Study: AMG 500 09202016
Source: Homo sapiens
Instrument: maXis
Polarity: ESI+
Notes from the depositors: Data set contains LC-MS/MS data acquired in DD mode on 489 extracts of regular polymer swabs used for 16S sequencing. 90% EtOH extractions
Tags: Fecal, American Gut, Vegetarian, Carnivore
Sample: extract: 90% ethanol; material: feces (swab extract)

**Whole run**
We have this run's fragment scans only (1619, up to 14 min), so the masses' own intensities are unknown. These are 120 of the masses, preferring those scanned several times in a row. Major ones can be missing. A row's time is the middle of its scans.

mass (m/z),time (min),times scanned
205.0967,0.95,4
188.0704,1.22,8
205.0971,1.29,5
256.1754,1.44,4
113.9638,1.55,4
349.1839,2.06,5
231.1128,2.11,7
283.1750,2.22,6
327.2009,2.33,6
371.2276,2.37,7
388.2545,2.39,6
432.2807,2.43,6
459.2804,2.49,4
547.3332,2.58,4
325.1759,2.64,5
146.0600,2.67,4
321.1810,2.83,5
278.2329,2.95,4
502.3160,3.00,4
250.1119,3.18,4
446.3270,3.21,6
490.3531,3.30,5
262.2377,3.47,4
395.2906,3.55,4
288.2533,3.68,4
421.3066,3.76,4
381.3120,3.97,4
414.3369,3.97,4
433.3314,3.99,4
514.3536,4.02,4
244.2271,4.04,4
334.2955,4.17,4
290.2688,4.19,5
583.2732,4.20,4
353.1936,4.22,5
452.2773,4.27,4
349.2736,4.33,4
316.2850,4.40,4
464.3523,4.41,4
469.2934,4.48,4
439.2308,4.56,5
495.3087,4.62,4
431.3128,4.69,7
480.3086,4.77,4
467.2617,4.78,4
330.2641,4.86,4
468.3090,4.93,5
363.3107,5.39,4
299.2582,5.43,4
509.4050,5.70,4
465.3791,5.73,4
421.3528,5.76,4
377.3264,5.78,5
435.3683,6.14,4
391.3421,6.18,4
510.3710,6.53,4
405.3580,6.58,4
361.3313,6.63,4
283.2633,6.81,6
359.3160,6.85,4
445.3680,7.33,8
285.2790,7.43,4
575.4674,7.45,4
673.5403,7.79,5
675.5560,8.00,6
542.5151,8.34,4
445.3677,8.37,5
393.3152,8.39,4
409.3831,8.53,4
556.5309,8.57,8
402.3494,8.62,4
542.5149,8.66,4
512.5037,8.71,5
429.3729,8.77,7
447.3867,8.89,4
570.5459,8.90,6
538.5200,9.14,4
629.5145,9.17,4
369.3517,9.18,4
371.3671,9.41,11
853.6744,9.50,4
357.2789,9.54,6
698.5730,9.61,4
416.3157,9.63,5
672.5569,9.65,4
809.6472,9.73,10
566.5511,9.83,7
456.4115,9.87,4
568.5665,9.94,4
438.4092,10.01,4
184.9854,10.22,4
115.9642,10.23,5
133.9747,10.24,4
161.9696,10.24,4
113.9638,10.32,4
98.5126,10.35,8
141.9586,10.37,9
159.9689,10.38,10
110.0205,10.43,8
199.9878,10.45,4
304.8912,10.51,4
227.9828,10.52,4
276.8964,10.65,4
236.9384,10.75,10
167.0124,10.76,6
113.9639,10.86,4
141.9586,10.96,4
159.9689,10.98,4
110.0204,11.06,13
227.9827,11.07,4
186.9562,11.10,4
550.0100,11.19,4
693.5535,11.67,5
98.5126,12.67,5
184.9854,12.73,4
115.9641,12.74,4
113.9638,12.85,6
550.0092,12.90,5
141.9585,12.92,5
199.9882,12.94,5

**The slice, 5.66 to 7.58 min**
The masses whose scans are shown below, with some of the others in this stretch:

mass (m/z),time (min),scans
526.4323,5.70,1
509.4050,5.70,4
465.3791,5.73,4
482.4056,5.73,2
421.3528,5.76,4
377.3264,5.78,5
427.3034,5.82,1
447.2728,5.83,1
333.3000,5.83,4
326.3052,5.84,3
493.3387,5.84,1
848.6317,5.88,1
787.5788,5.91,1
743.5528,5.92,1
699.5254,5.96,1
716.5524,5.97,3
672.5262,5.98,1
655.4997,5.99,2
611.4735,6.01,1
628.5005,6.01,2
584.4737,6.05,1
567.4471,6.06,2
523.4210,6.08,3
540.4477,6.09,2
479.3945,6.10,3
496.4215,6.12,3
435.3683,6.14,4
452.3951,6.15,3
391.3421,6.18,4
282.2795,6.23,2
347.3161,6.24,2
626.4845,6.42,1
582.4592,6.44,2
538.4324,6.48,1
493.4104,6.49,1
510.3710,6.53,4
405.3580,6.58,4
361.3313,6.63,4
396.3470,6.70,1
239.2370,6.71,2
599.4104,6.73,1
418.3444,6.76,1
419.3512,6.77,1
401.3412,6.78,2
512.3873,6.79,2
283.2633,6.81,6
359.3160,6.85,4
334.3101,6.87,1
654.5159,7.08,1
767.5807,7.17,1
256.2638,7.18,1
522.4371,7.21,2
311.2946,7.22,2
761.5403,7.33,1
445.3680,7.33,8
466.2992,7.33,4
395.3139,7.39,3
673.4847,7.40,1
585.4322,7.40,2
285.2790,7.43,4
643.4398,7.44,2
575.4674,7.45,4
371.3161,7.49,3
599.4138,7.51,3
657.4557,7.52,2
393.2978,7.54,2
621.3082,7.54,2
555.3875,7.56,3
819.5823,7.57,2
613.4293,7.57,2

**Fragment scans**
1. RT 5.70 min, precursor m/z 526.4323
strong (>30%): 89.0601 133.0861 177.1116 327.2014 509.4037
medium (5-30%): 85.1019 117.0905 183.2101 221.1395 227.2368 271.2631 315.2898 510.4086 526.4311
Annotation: C27H60NO8+; most likely C27H56O8 as [M+NH4]+. No structure assigned. Confidence 0.90. Likely class: Organooxygen compounds.
Structure candidates for C27H56O8 [M+NH4]+, most likely first: CCCCCCCCCCCCCOCCOCCOCCOCCOCCOCCOCCO 23%; CC(C)CCCCCCCCCCOCCOCCOCCOCCOCCOCCOCCO 16%; none of these 61%
Peaks: 526.4311: C27H60NO8+ (precursor); 509.4037: C27H57O8+; 327.2014: C14H31O8+; 271.2631: C17H35O2+; 227.2368: C15H31O+; 183.2101: C13H27+; 117.0905: C6H13O2+; 85.1019: C6H13+

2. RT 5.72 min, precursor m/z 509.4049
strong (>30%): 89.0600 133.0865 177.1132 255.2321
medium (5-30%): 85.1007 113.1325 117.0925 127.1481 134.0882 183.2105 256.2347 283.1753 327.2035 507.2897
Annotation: Elutes with scan 1, and the two masses fit one molecule, C27H56O8, as [M+NH4]+ there and [M+H]+ here. The ion is then C27H57O8+.
Structure candidates for C27H56O8 [M+H]+, most likely first: CCCCCCCCCCCCCOCCOCCOCCOCCOCCOCCOCCO 20%; CC(C)CCCCCCCCCCOCCOCCOCCOCCOCCOCCOCCO 5%; none of these 75%
Peaks: 283.1753: C12H27O7+; 255.2321: C16H31O2+; 183.2105: C13H27+; 127.1481: C9H19+; 113.1325: C8H17+; 85.1007: C6H13+

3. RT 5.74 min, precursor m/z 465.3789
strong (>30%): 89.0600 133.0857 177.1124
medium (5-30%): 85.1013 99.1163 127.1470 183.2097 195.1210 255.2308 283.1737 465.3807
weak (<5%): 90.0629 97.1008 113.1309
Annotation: C25H53O7+; most likely C25H52O7 as [M+H]+. No structure assigned. Confidence 0.96. Likely class: Organooxygen compounds.
Peaks: 465.3807: C25H53O7+ (precursor); 183.2097: C13H27+; 99.1163: C7H15+; 97.1008: C7H13+; 85.1013: C6H13+

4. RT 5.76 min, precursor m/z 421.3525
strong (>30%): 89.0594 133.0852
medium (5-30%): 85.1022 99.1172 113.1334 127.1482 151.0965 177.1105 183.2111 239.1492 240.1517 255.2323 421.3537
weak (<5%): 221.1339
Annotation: C23H49O6+; most likely C23H48O6 as [M+H]+. No structure assigned. Confidence 0.93. Likely class: Organooxygen compounds.
Structure candidates for C23H48O6 [M+H]+, most likely first: 2-[2-[2-[2-(2-tridecoxyethoxy)ethoxy]ethoxy]ethoxy]ethanol, CCCCCCCCCCCCCOCCOCCOCCOCCOCCO 46%; CC(C)CC(C)CC(C)CC(C)COCCOCCOCCOCCOCCO 4%; CC(C)CC(C)CCCC(C)CCOCCOCCOCCOCCOCCO 3%; none of these 47%
Peaks: 421.3537: C23H49O6+ (precursor); 239.1492: C10H23O6+; 183.2111: C13H27+; 151.0965: C6H15O4+; 127.1482: C9H19+; 113.1334: C8H17+; 99.1172: C7H15+

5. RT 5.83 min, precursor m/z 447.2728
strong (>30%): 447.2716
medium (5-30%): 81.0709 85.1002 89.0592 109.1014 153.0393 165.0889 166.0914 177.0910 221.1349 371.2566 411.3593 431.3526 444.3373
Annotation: By mass alone: 109.1014 C8H13+, 89.0592 C4H9O2+. Often a marker: 89.0592 (polyethylene glycol unit); isomers are possible. No formula scored well. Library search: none.

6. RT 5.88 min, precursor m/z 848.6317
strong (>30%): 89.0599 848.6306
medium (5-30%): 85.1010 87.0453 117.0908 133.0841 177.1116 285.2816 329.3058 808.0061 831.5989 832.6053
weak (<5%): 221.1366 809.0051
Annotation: C42H90NO15+; most likely C42H86O15 as [M+NH4]+. No structure assigned.

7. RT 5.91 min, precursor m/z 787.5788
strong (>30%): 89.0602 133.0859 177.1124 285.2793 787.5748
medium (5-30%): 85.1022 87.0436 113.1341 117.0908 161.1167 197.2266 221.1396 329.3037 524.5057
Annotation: C40H83O14+; most likely C40H82O14 as [M+H]+. No structure assigned. Confidence 0.78. Likely class: Organooxygen compounds.
Structure candidates for C40H82O14 [M+H]+, most likely first: CCCCCCCCCCCCCCOCCOCCOCCOCCOCCOCCOCCOCCOCCOCCOCCOCCOCCO 28%; none of these 72%
Peaks: 787.5748: C40H83O14+ (precursor); 285.2793: C18H37O2+; 197.2266: C14H29+; 177.1124: C8H17O4+; 161.1167: C8H17O3+; 133.0859: C6H13O3+; 117.0908: C6H13O2+; 89.0602: C4H9O2+; 87.0436: C4H7O2+

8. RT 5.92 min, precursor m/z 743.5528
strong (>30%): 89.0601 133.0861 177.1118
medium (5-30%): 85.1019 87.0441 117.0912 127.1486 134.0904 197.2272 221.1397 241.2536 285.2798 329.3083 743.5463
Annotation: [M+H]+ of C38H78O13; a weak lead is CCCCCCCCCCCCCCOCCOCCOCCOCCOCCOCCOCCOCCOCCOCCOCCOCCO or something close to it. Confidence 0.51. Likely class: Organooxygen compounds.
Structure candidates for C38H78O13 [M+H]+, most likely first: CCCCCCCCCCCCCCOCCOCCOCCOCCOCCOCCOCCOCCOCCOCCOCCOCCO 38%; none of these 62%
Peaks: 743.5463: C38H79O13+ (precursor); 285.2798: C18H37O2+; 197.2272: C14H29+; 177.1118: C8H17O4+; 133.0861: C6H13O3+; 127.1486: C9H19+; 117.0912: C6H13O2+; 89.0601: C4H9O2+; 87.0441: C4H7O2+; 85.1019: C6H13+

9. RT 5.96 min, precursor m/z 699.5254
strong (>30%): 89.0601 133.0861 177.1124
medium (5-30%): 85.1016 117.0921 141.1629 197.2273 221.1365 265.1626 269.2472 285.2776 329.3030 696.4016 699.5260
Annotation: C36H75O12+; most likely C36H74O12 as [M+H]+. No structure assigned. Confidence 0.93. Likely class: Organooxygen compounds.
Structure candidates for C36H74O12 [M+H]+, most likely first: CCCCCCCCCCCCCCOCCOCCOCCOCCOCCOCCOCCOCCOCCOCCOCCO 47%; none of these 53%
Peaks: 699.5260: C36H75O12+ (precursor); 269.2472: C17H33O2+; 197.2273: C14H29+; 177.1124: C8H17O4+; 141.1629: C10H21+; 133.0861: C6H13O3+; 89.0601: C4H9O2+; 85.1016: C6H13+

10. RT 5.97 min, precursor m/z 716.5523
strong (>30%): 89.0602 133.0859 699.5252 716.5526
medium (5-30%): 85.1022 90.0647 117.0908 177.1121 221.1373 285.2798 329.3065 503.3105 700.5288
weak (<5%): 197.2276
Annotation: Appears at about the same time as scan 9, and the two masses fit one molecule, C36H74O12, as [M+H]+ there and [M+NH4]+ here. [M+NH4]+ of C36H74O12; a weak lead is CCCCCCCCCCCCCCOCCOCCOCCOCCOCCOCCOCCOCCOCCOCCOCCO or something close to it. Confidence 0.51. Likely class: Organooxygen compounds.
Structure candidates for C36H74O12 [M+NH4]+, most likely first: CCCCCCCCCCCCCCOCCOCCOCCOCCOCCOCCOCCOCCOCCOCCOCCO 39%; none of these 61%
Peaks: 716.5526: C36H78NO12+ (precursor); 699.5252: C36H75O12+; 329.3065: C23H39N+•; 221.1373: C10H21O5+; 177.1121: C8H17O4+; 133.0859: C6H13O3+; 117.0908: C6H13O2+; 89.0602: C4H9O2+

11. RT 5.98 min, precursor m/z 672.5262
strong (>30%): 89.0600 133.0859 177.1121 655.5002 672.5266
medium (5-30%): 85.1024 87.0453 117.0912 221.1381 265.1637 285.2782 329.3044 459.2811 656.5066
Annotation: [M+NH4]+ of C34H70O11; a weak lead is CCCCCCCCCCCCCCOCCOCCOCCOCCOCCOCCOCCOCCOCCOCCO or something close to it. Confidence 0.52. Likely class: Organooxygen compounds.
Structure candidates for C34H70O11 [M+NH4]+, most likely first: CCCCCCCCCCCCCCOCCOCCOCCOCCOCCOCCOCCOCCOCCOCCO 30%; none of these 70%
Peaks: 672.5266: C34H74NO11+ (precursor); 655.5002: C34H71O11+; 459.2811: C20H43O11+; 329.3044: C20H41O3+; 285.2782: C18H37O2+; 265.1637: C12H25O6+; 221.1381: C10H21O5+; 177.1121: C8H17O4+; 133.0859: C6H13O3+; 117.0912: C6H13O2+; 89.0600: C4H9O2+

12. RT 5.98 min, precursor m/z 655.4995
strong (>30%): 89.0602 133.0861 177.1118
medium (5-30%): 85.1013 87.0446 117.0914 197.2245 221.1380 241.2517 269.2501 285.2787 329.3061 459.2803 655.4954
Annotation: Comes out with scan 11, and together they fit one molecule, C34H70O11, as [M+NH4]+ there and [M+H]+ here. [M+H]+ of C34H70O11; a weak lead is CCCCCCCCCCCCCCOCCOCCOCCOCCOCCOCCOCCOCCOCCOCCO or something close to it. Confidence 0.50. Likely class: Organooxygen compounds.
Peaks: 655.4954: C34H71O11+ (precursor); 459.2803: C20H43O11+; 329.3061: C20H41O3+; 285.2787: C18H37O2+; 241.2517: C16H33O+; 221.1380: C10H21O5+; 177.1118: C8H17O4+; 133.0861: C6H13O3+; 117.0914: C6H13O2+; 89.0602: C4H9O2+; 87.0446: C4H7O2+; 85.1013: C6H13+

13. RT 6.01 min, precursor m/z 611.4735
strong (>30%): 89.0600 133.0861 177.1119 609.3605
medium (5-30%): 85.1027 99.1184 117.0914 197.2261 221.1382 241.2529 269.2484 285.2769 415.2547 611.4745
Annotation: [M+H]+ of C32H66O10; a weak lead is CCCCCCCCCCCCCCOCCOCCOCCOCCOCCOCCOCCOCCOCCO or something close to it. Confidence 0.51. Likely class: Organooxygen compounds.
Structure candidates for C32H66O10 [M+H]+, most likely first: CCCCCCCCCCCCCCOCCOCCOCCOCCOCCOCCOCCOCCOCCO 40%; none of these 60%
Peaks: 611.4745: C32H67O10+ (precursor); 415.2547: C18H39O10+; 269.2484: C17H33O2+; 241.2529: C16H33O+; 221.1382: C10H21O5+; 197.2261: C14H29+; 177.1119: C8H17O4+; 133.0861: C6H13O3+; 117.0914: C6H13O2+; 89.0600: C4H9O2+

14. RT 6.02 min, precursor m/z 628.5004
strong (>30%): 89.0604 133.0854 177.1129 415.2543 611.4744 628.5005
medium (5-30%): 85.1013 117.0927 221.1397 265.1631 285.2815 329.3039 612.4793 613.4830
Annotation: Elutes with scan 13, and the two masses fit one molecule, C32H66O10, as [M+H]+ there and [M+NH4]+ here. [M+NH4]+ of C32H66O10; a weak lead is CCCCCCCCCCCCCCOCCOCCOCCOCCOCCOCCOCCOCCOCCO or something close to it. Confidence 0.52. Likely class: Organooxygen compounds.
Structure candidates for C32H66O10 [M+NH4]+, most likely first: CCCCCCCCCCCCCCOCCOCCOCCOCCOCCOCCOCCOCCOCCO 29%; none of these 71%
Peaks: 628.5005: C32H70NO10+ (precursor); 611.4744: C32H67O10+; 415.2543: C18H39O10+; 329.3039: C20H41O3+; 177.1129: C8H17O4+; 133.0854: C6H13O3+; 89.0604: C4H9O2+; 85.1013: C6H13+

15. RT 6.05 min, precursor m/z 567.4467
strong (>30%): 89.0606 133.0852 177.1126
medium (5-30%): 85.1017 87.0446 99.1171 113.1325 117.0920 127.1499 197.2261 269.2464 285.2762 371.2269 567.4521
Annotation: C30H63O9+; most likely C30H62O9 as [M+H]+. No structure assigned. Confidence 0.94. Likely class: Organooxygen compounds.
Structure candidates for C30H62O9 [M+H]+, most likely first: CCCCCCCCCCCCCCOCCOCCOCCOCCOCCOCCOCCOCCO 49%; none of these 51%
Peaks: 567.4521: C30H63O9+ (precursor); 371.2269: C16H35O9+; 197.2261: C14H29+; 177.1126: C8H17O4+; 133.0852: C6H13O3+; 113.1325: C8H17+; 99.1171: C7H15+; 89.0606: C4H9O2+; 87.0446: C4H7O2+; 85.1017: C6H13+

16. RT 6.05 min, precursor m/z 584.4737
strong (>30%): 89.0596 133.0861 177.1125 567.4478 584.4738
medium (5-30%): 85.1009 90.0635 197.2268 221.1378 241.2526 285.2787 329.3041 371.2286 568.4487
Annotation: Comes out with scan 15, and the two masses fit one molecule, C30H62O9, as [M+H]+ there and [M+NH4]+ here. [M+NH4]+ of C30H62O9; a weak lead is CCCCCCCCCCCCCCOCCOCCOCCOCCOCCOCCOCCOCCO or something close to it. Confidence 0.50. Likely class: Organooxygen compounds.
Peaks: 584.4738: C30H66NO9+ (precursor); 567.4478: C30H63O9+; 371.2286: C16H35O9+; 285.2787: C18H37O2+; 241.2526: C16H33O+; 221.1378: C10H21O5+; 197.2268: C14H29+; 177.1125: C8H17O4+; 133.0861: C6H13O3+; 89.0596: C4H9O2+; 85.1009: C6H13+

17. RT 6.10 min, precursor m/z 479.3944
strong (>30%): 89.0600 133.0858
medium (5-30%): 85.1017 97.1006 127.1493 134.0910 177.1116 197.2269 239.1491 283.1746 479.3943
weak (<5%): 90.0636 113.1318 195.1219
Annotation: C26H55O7+; most likely C26H54O7 as [M+H]+. No structure assigned. Confidence 0.98. Likely class: Organooxygen compounds.
Structure candidates for C26H54O7 [M+H]+, most likely first: 3,6,9,12,15,18-Hexaoxadotriacontan-1-ol, CCCCCCCCCCCCCCOCCOCCOCCOCCOCCOCCO 47%; none of these 53%
Peaks: 479.3943: C26H55O7+ (precursor); 283.1746: C12H27O7+; 239.1491: C10H23O6+; 197.2269: C14H29+; 195.1219: C8H19O5+; 113.1318: C8H17+; 97.1006: C7H13+; 85.1017: C6H13+

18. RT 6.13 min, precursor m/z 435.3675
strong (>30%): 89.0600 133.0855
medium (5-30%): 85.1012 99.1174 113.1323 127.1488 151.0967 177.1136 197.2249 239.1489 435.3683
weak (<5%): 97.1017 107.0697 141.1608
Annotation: Level 3: related to the [M+H]+ ion of Laureth-5, CCCCCCCCCCCCOCCOCCOCCOCCOCCO, with +C2H4 (+28.0313 Da). That gives C24H50O6 ([M+H]+). Probably C2H4 more (chain two carbons longer, or two methyls); the site is not known. Treat the relationship as a lead only.
Peaks: 435.3683: C24H51O6+ (precursor); 239.1489: C10H23O6+; 151.0967: C6H15O4+; 127.1488: C9H19+; 113.1323: C8H17+; 99.1174: C7H15+; 97.1017: C7H13+; 85.1012: C6H13+

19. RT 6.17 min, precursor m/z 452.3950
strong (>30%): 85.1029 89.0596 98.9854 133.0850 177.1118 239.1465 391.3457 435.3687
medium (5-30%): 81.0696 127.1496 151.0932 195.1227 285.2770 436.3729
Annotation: Elutes with scan 18, and together they fit one molecule, C24H50O6, as [M+H]+ there and [M+NH4]+ here. The ion is then C24H54NO6+.
Peaks: 435.3687: C24H51O6+; 195.1227: C8H19O5+; 81.0696: C6H9+

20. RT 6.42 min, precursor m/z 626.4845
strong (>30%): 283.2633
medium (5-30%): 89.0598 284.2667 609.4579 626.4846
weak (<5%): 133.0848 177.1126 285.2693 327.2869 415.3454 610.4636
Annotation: [M+NH4]+ of C32H64O10; a weak lead is CCCCCCCCCCCCCCCC(=O)OCCOCCOCCOCCOCCOCCOCCOCCO or something close to it. Confidence 0.69. Likely class: Fatty Acyls.
Peaks: 626.4846: C32H68NO10+ (precursor); 609.4579: C32H65O10+; 283.2633: C18H35O2+; 89.0598: C4H9O2+

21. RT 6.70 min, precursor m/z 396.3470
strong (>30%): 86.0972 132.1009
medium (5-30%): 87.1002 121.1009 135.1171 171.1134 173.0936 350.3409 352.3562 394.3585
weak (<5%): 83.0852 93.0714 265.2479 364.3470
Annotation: C24H46NO3+; most likely C24H45NO3 as [M+H]+. No structure assigned. Confidence 0.92. Likely class: Carboxylic acids and derivatives. This scan alone may not settle the call.
Peaks: 352.3562: C23H46NO+; 350.3409: C23H44NO+; 135.1171: C10H15+; 132.1009: C6H14NO2+; 121.1009: C9H13+; 86.0972: C5H12N+; 83.0852: C6H11+

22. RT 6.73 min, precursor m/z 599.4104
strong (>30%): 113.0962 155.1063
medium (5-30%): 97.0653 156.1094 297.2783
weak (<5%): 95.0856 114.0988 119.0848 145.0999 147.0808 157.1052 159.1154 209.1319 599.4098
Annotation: Best ion formula, uncertain: C40H55O4+. Confidence 0.67.
Peaks: 599.4098: C40H55O4+ (precursor); 297.2783: C19H37O2+; 155.1063: C9H15O2+; 113.0962: C7H13O+; 97.0653: C6H9O+

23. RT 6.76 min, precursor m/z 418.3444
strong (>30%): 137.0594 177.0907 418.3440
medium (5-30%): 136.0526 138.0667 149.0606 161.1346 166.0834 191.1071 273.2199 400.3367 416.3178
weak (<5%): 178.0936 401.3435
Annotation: Formula candidates: C23H49NO3P+ 0.41. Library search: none.

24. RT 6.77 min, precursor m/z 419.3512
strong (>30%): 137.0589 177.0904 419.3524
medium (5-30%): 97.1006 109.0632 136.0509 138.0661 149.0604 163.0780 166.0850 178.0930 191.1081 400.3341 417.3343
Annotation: Best ion formula, uncertain: C27H47O3+. This scan alone may not settle the call. Confidence 0.65.
Structure candidates for C27H46O3 [M+H]+, most likely first: Cc1cc(O)cc2c1OC(C)(CCCC(C)CCCC(C)CCCC(C)CO)CC2 19%; none of these 81%
Peaks: 419.3524: C27H47O3+ (precursor); 400.3341: C27H44O2+•; 177.0904: C11H13O2+; 149.0604: C9H9O2+; 137.0589: C8H9O2+; 136.0509: C8H8O2+•; 97.1006: C7H13+

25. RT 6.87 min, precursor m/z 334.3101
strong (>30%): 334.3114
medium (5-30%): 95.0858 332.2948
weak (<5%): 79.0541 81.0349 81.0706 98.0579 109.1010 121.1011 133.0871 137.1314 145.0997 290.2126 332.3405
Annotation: Best ion formula, uncertain: C22H40NO+.

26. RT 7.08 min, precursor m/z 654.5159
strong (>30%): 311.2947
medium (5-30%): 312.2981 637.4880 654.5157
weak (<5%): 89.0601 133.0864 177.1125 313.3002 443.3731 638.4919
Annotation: [M+NH4]+ of C34H68O10; probably CCCCCCCCCCCCCCCCCC(=O)OCCOCCOCCOCCOCCOCCOCCOCCO or a near isomer. Confidence 0.73. Likely class: Fatty Acyls.
Peaks: 654.5157: C34H72NO10+ (precursor); 637.4880: C34H69O10+; 311.2947: C20H39O2+

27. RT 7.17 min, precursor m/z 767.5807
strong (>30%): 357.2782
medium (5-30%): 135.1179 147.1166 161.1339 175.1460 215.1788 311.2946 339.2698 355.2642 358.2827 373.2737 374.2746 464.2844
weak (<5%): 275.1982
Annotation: C48H79O7+; most likely C48H78O7 as [M+H]+. No structure assigned. Confidence 0.86. Likely class: Steroids and steroid derivatives.
Structure candidates for C48H78O7 [M+H]+, most likely first: CC(CCC(=O)OC1CCC2(C)C(C1)CC(O)C1C2CCC2(C)C(C(C)CCC(=O)O)CCC12)C1CCC2C3C(O)CC4CC(O)CCC4(C)C3CCC12C 12%; CC(CCC(=O)OC1CCC2(C)C(CCC3C2CC(O)C2(C)C(C(C)CCC(=O)O)CCC32)C1)C1CCC2C3CCC4CC(O)CCC4(C)C3CC(O)C12C 8%; CC(CCC(=O)O)C1CCC2C3C(O)CC4CC(OC(=O)CCC(C)C5CCC6C7CCC8CC(O)CCC8(C)C7CC(O)C56C)CCC4(C)C3CCC12C 3%; CC(CCC(=O)OC1CCC2(C)C(C1)CC(O)C1C2CCC2(C)C(C(C)CCC(=O)O)CCC12)C1CCC2C3CC(O)C4CC(O)CCC4(C)C3CCC12C 3%; CC(CCC(=O)OC1CC2CC(O)CCC2(C)C2CCC3(C)C(C(C)CCC(=O)O)CCC3C12)C1CCC2C3C(O)CC4CC(O)CCC4(C)C3CCC12C 3%; none of these 71%
Peaks: 373.2737: C24H37O3+; 357.2782: C24H37O2+; 355.2642: C24H35O2+; 311.2946: C20H39O2+; 215.1788: C16H23+; 147.1166: C11H15+

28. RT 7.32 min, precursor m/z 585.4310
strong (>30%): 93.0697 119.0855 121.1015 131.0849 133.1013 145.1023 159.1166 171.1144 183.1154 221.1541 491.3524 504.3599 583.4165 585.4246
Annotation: Best formula C40H56O3 as [M+H]+; not identified further.
Peaks: 585.4246: C40H57O3+ (precursor); 504.3599: C34H48O3+•; 491.3524: C33H47O3+; 221.1541: C14H21O2+; 159.1166: C12H15+; 133.1013: C10H13+; 131.0849: C10H11+; 121.1015: C9H13+; 119.0855: C9H11+; 93.0697: C7H9+

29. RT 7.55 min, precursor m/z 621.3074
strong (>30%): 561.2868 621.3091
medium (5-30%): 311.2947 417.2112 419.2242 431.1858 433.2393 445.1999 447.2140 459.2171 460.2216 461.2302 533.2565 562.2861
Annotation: C37H41N4O5+; most likely C37H40N4O5 as [M+H]+. No structure assigned. Confidence 0.81. Likely class: Tetrapyrroles and derivatives.
Structure candidates for C37H40N4O5 [M+H]+, most likely first: C=Cc1c(C)c2cc3nc(c4c5[nH]c(cc6nc(cc1[nH]2)C(C)=C6CC)c(C)c5C(=C)C4(O)C(=O)OC)C(CCC(=O)OCC)C3 31%; none of these 69%
Peaks: 621.3091: C37H41N4O5+ (precursor); 561.2868: C35H37N4O3+; 461.2302: C27H31N3O4+•; 460.2216: C27H30N3O4+; 447.2140: C26H29N3O4+•; 445.1999: C28H29O5+; 433.2393: C29H29N4+

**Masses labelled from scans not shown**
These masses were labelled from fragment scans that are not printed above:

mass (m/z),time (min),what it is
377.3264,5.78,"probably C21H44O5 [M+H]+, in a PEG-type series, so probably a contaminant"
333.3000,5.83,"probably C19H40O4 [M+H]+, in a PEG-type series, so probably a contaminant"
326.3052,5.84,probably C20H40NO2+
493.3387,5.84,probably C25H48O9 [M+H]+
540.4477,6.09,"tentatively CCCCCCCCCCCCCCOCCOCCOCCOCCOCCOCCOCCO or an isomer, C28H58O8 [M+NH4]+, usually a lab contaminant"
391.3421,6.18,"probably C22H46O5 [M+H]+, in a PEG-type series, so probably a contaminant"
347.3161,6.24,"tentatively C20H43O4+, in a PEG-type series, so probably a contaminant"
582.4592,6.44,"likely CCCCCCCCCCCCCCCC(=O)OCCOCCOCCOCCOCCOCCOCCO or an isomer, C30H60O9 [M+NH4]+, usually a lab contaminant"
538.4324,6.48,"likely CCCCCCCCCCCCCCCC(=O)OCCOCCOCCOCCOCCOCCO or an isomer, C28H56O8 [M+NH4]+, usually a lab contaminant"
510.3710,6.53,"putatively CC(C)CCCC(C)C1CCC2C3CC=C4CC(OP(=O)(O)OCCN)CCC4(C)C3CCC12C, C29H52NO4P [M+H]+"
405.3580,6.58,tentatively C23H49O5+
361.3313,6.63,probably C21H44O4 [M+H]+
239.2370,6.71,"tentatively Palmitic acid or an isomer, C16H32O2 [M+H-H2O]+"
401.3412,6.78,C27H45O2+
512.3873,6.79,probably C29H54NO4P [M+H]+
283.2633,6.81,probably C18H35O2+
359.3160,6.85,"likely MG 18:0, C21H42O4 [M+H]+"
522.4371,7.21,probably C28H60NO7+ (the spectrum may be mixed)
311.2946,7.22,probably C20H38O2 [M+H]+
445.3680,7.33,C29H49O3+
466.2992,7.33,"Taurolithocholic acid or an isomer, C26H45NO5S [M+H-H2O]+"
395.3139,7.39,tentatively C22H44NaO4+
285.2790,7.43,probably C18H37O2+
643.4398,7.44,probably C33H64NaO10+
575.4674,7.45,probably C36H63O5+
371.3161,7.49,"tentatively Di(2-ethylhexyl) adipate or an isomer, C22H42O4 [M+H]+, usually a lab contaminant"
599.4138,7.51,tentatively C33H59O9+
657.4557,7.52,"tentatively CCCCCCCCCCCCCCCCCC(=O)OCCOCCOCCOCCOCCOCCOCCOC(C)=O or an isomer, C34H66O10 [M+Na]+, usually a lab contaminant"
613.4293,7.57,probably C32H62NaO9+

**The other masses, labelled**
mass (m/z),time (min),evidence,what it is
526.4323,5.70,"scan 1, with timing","probably [M+NH4]+ of the molecule that gives 509.4050 (C27H56O8), in a PEG-type series, so probably a contaminant"
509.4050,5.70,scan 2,"probably C27H56O8 [M+H]+, in a PEG-type series, so probably a contaminant"
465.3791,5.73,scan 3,"probably C25H52O7 [M+H]+, in a PEG-type series, so probably a contaminant"
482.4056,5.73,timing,"probably [M+NH4]+ of the molecule that gives 465.3791 (C25H52O7), in a PEG-type series, so probably a contaminant"
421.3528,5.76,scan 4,"probably C23H48O6 [M+H]+, in a PEG-type series, so probably a contaminant"
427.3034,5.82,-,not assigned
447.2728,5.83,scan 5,not assigned
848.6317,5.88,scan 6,probably C42H86O15 [M+NH4]+
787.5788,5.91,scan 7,"probably C40H82O14 [M+H]+, in a PEG-type series, so probably a contaminant"
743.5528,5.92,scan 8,"tentatively CCCCCCCCCCCCCCOCCOCCOCCOCCOCCOCCOCCOCCOCCOCCOCCOCCO or an isomer, C38H78O13 [M+H]+, usually a lab contaminant"
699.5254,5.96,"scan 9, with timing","probably [M+H]+ of the molecule that gives 716.5524 (C36H74O12), usually a lab contaminant"
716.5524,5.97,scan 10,"tentatively CCCCCCCCCCCCCCOCCOCCOCCOCCOCCOCCOCCOCCOCCOCCOCCO or an isomer, C36H74O12 [M+NH4]+, usually a lab contaminant"
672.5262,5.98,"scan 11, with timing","probably [M+NH4]+ of the molecule that gives 655.4997 (C34H70O11), usually a lab contaminant"
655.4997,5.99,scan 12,"tentatively CCCCCCCCCCCCCCOCCOCCOCCOCCOCCOCCOCCOCCOCCOCCO or an isomer, C34H70O11 [M+H]+, usually a lab contaminant"
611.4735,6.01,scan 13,"tentatively CCCCCCCCCCCCCCOCCOCCOCCOCCOCCOCCOCCOCCOCCO or an isomer, C32H66O10 [M+H]+, usually a lab contaminant"
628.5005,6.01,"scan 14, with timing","probably [M+NH4]+ of the molecule that gives 611.4735 (tentatively CCCCCCCCCCCCCCOCCOCCOCCOCCOCCOCCOCCOCCOCCO or an isomer), usually a lab contaminant"
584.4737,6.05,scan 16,"tentatively CCCCCCCCCCCCCCOCCOCCOCCOCCOCCOCCOCCOCCO or an isomer, C30H62O9 [M+NH4]+, usually a lab contaminant"
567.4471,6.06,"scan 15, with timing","probably [M+H]+ of the molecule that gives 584.4737 (tentatively CCCCCCCCCCCCCCOCCOCCOCCOCCOCCOCCOCCOCCO or an isomer), usually a lab contaminant"
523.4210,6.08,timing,"probably [M+H]+ of the molecule that gives 540.4477 (tentatively CCCCCCCCCCCCCCOCCOCCOCCOCCOCCOCCOCCO or an isomer), usually a lab contaminant"
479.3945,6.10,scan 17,"probably C26H54O7 [M+H]+, in a PEG-type series, so probably a contaminant"
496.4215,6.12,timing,"probably [M+NH4]+ of the molecule that gives 479.3945 (C26H54O7), in a PEG-type series, so probably a contaminant"
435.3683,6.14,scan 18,"probably C24H50O6 [M+H]+, in a PEG-type series, so probably a contaminant"
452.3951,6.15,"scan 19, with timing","probably [M+NH4]+ of the molecule that gives 435.3683 (C24H50O6), in a PEG-type series, so probably a contaminant"
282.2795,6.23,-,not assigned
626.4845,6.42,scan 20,"tentatively CCCCCCCCCCCCCCCC(=O)OCCOCCOCCOCCOCCOCCOCCOCCO or an isomer, C32H64O10 [M+NH4]+, usually a lab contaminant"
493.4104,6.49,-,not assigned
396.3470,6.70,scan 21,probably C24H45NO3 [M+H]+
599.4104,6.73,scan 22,tentatively C40H55O4+
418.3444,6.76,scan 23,not assigned
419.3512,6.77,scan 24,tentatively C27H47O3+
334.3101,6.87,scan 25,tentatively C22H40NO+
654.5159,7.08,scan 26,"likely CCCCCCCCCCCCCCCCCC(=O)OCCOCCOCCOCCOCCOCCOCCOCCO or an isomer, C34H68O10 [M+NH4]+, usually a lab contaminant"
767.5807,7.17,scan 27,probably C48H78O7 [M+H]+
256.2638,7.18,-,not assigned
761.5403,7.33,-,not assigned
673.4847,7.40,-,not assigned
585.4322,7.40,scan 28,probably C40H56O3 [M+H]+
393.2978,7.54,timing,"probably [M+Na]+ of the molecule that gives 371.3161 (tentatively Di(2-ethylhexyl) adipate or an isomer), usually a lab contaminant"
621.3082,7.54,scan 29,probably C37H40N4O5 [M+H]+
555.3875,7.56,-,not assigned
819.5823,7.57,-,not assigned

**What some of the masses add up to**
- At 5.70 min, 2 masses probably come from one molecule, C27H56O8, in a PEG-type series, so probably a contaminant: 509.4050 [M+H]+ and 526.4323 [M+NH4]+.
- At 5.73 min, 2 masses probably come from one molecule, C25H52O7, in a PEG-type series, so probably a contaminant: 465.3791 [M+H]+ and 482.4056 [M+NH4]+.
- At 5.97 min, 2 masses probably come from one molecule, tentatively CCCCCCCCCCCCCCOCCOCCOCCOCCOCCOCCOCCOCCOCCOCCOCCO or an isomer (C36H74O12), usually a lab contaminant: 716.5524 [M+NH4]+ and 699.5254 [M+H]+.
- At 5.99 min, 2 masses probably come from one molecule, tentatively CCCCCCCCCCCCCCOCCOCCOCCOCCOCCOCCOCCOCCOCCOCCO or an isomer (C34H70O11), usually a lab contaminant: 655.4997 [M+H]+ and 672.5262 [M+NH4]+.
- At 6.01 min, 2 masses probably come from one molecule, tentatively CCCCCCCCCCCCCCOCCOCCOCCOCCOCCOCCOCCOCCOCCO or an isomer (C32H66O10), usually a lab contaminant: 611.4735 [M+H]+ and 628.5005 [M+NH4]+.
- At 6.05 min, 2 masses probably come from one molecule, tentatively CCCCCCCCCCCCCCOCCOCCOCCOCCOCCOCCOCCOCCO or an isomer (C30H62O9), usually a lab contaminant: 584.4737 [M+NH4]+ and 567.4471 [M+H]+.
- At 6.09 min, 2 masses probably come from one molecule, tentatively CCCCCCCCCCCCCCOCCOCCOCCOCCOCCOCCOCCO or an isomer (C28H58O8), usually a lab contaminant: 540.4477 [M+NH4]+ and 523.4210 [M+H]+.
- At 6.10 min, 2 masses probably come from one molecule, C26H54O7, in a PEG-type series, so probably a contaminant: 479.3945 [M+H]+ and 496.4215 [M+NH4]+.
- At 6.14 min, 2 masses probably come from one molecule, C24H50O6, in a PEG-type series, so probably a contaminant: 435.3683 [M+H]+ and 452.3951 [M+NH4]+.
- At 7.49 min, 2 masses probably come from one molecule, tentatively Di(2-ethylhexyl) adipate or an isomer (C22H42O4), usually a lab contaminant: 371.3161 [M+H]+ and 393.2978 [M+Na]+.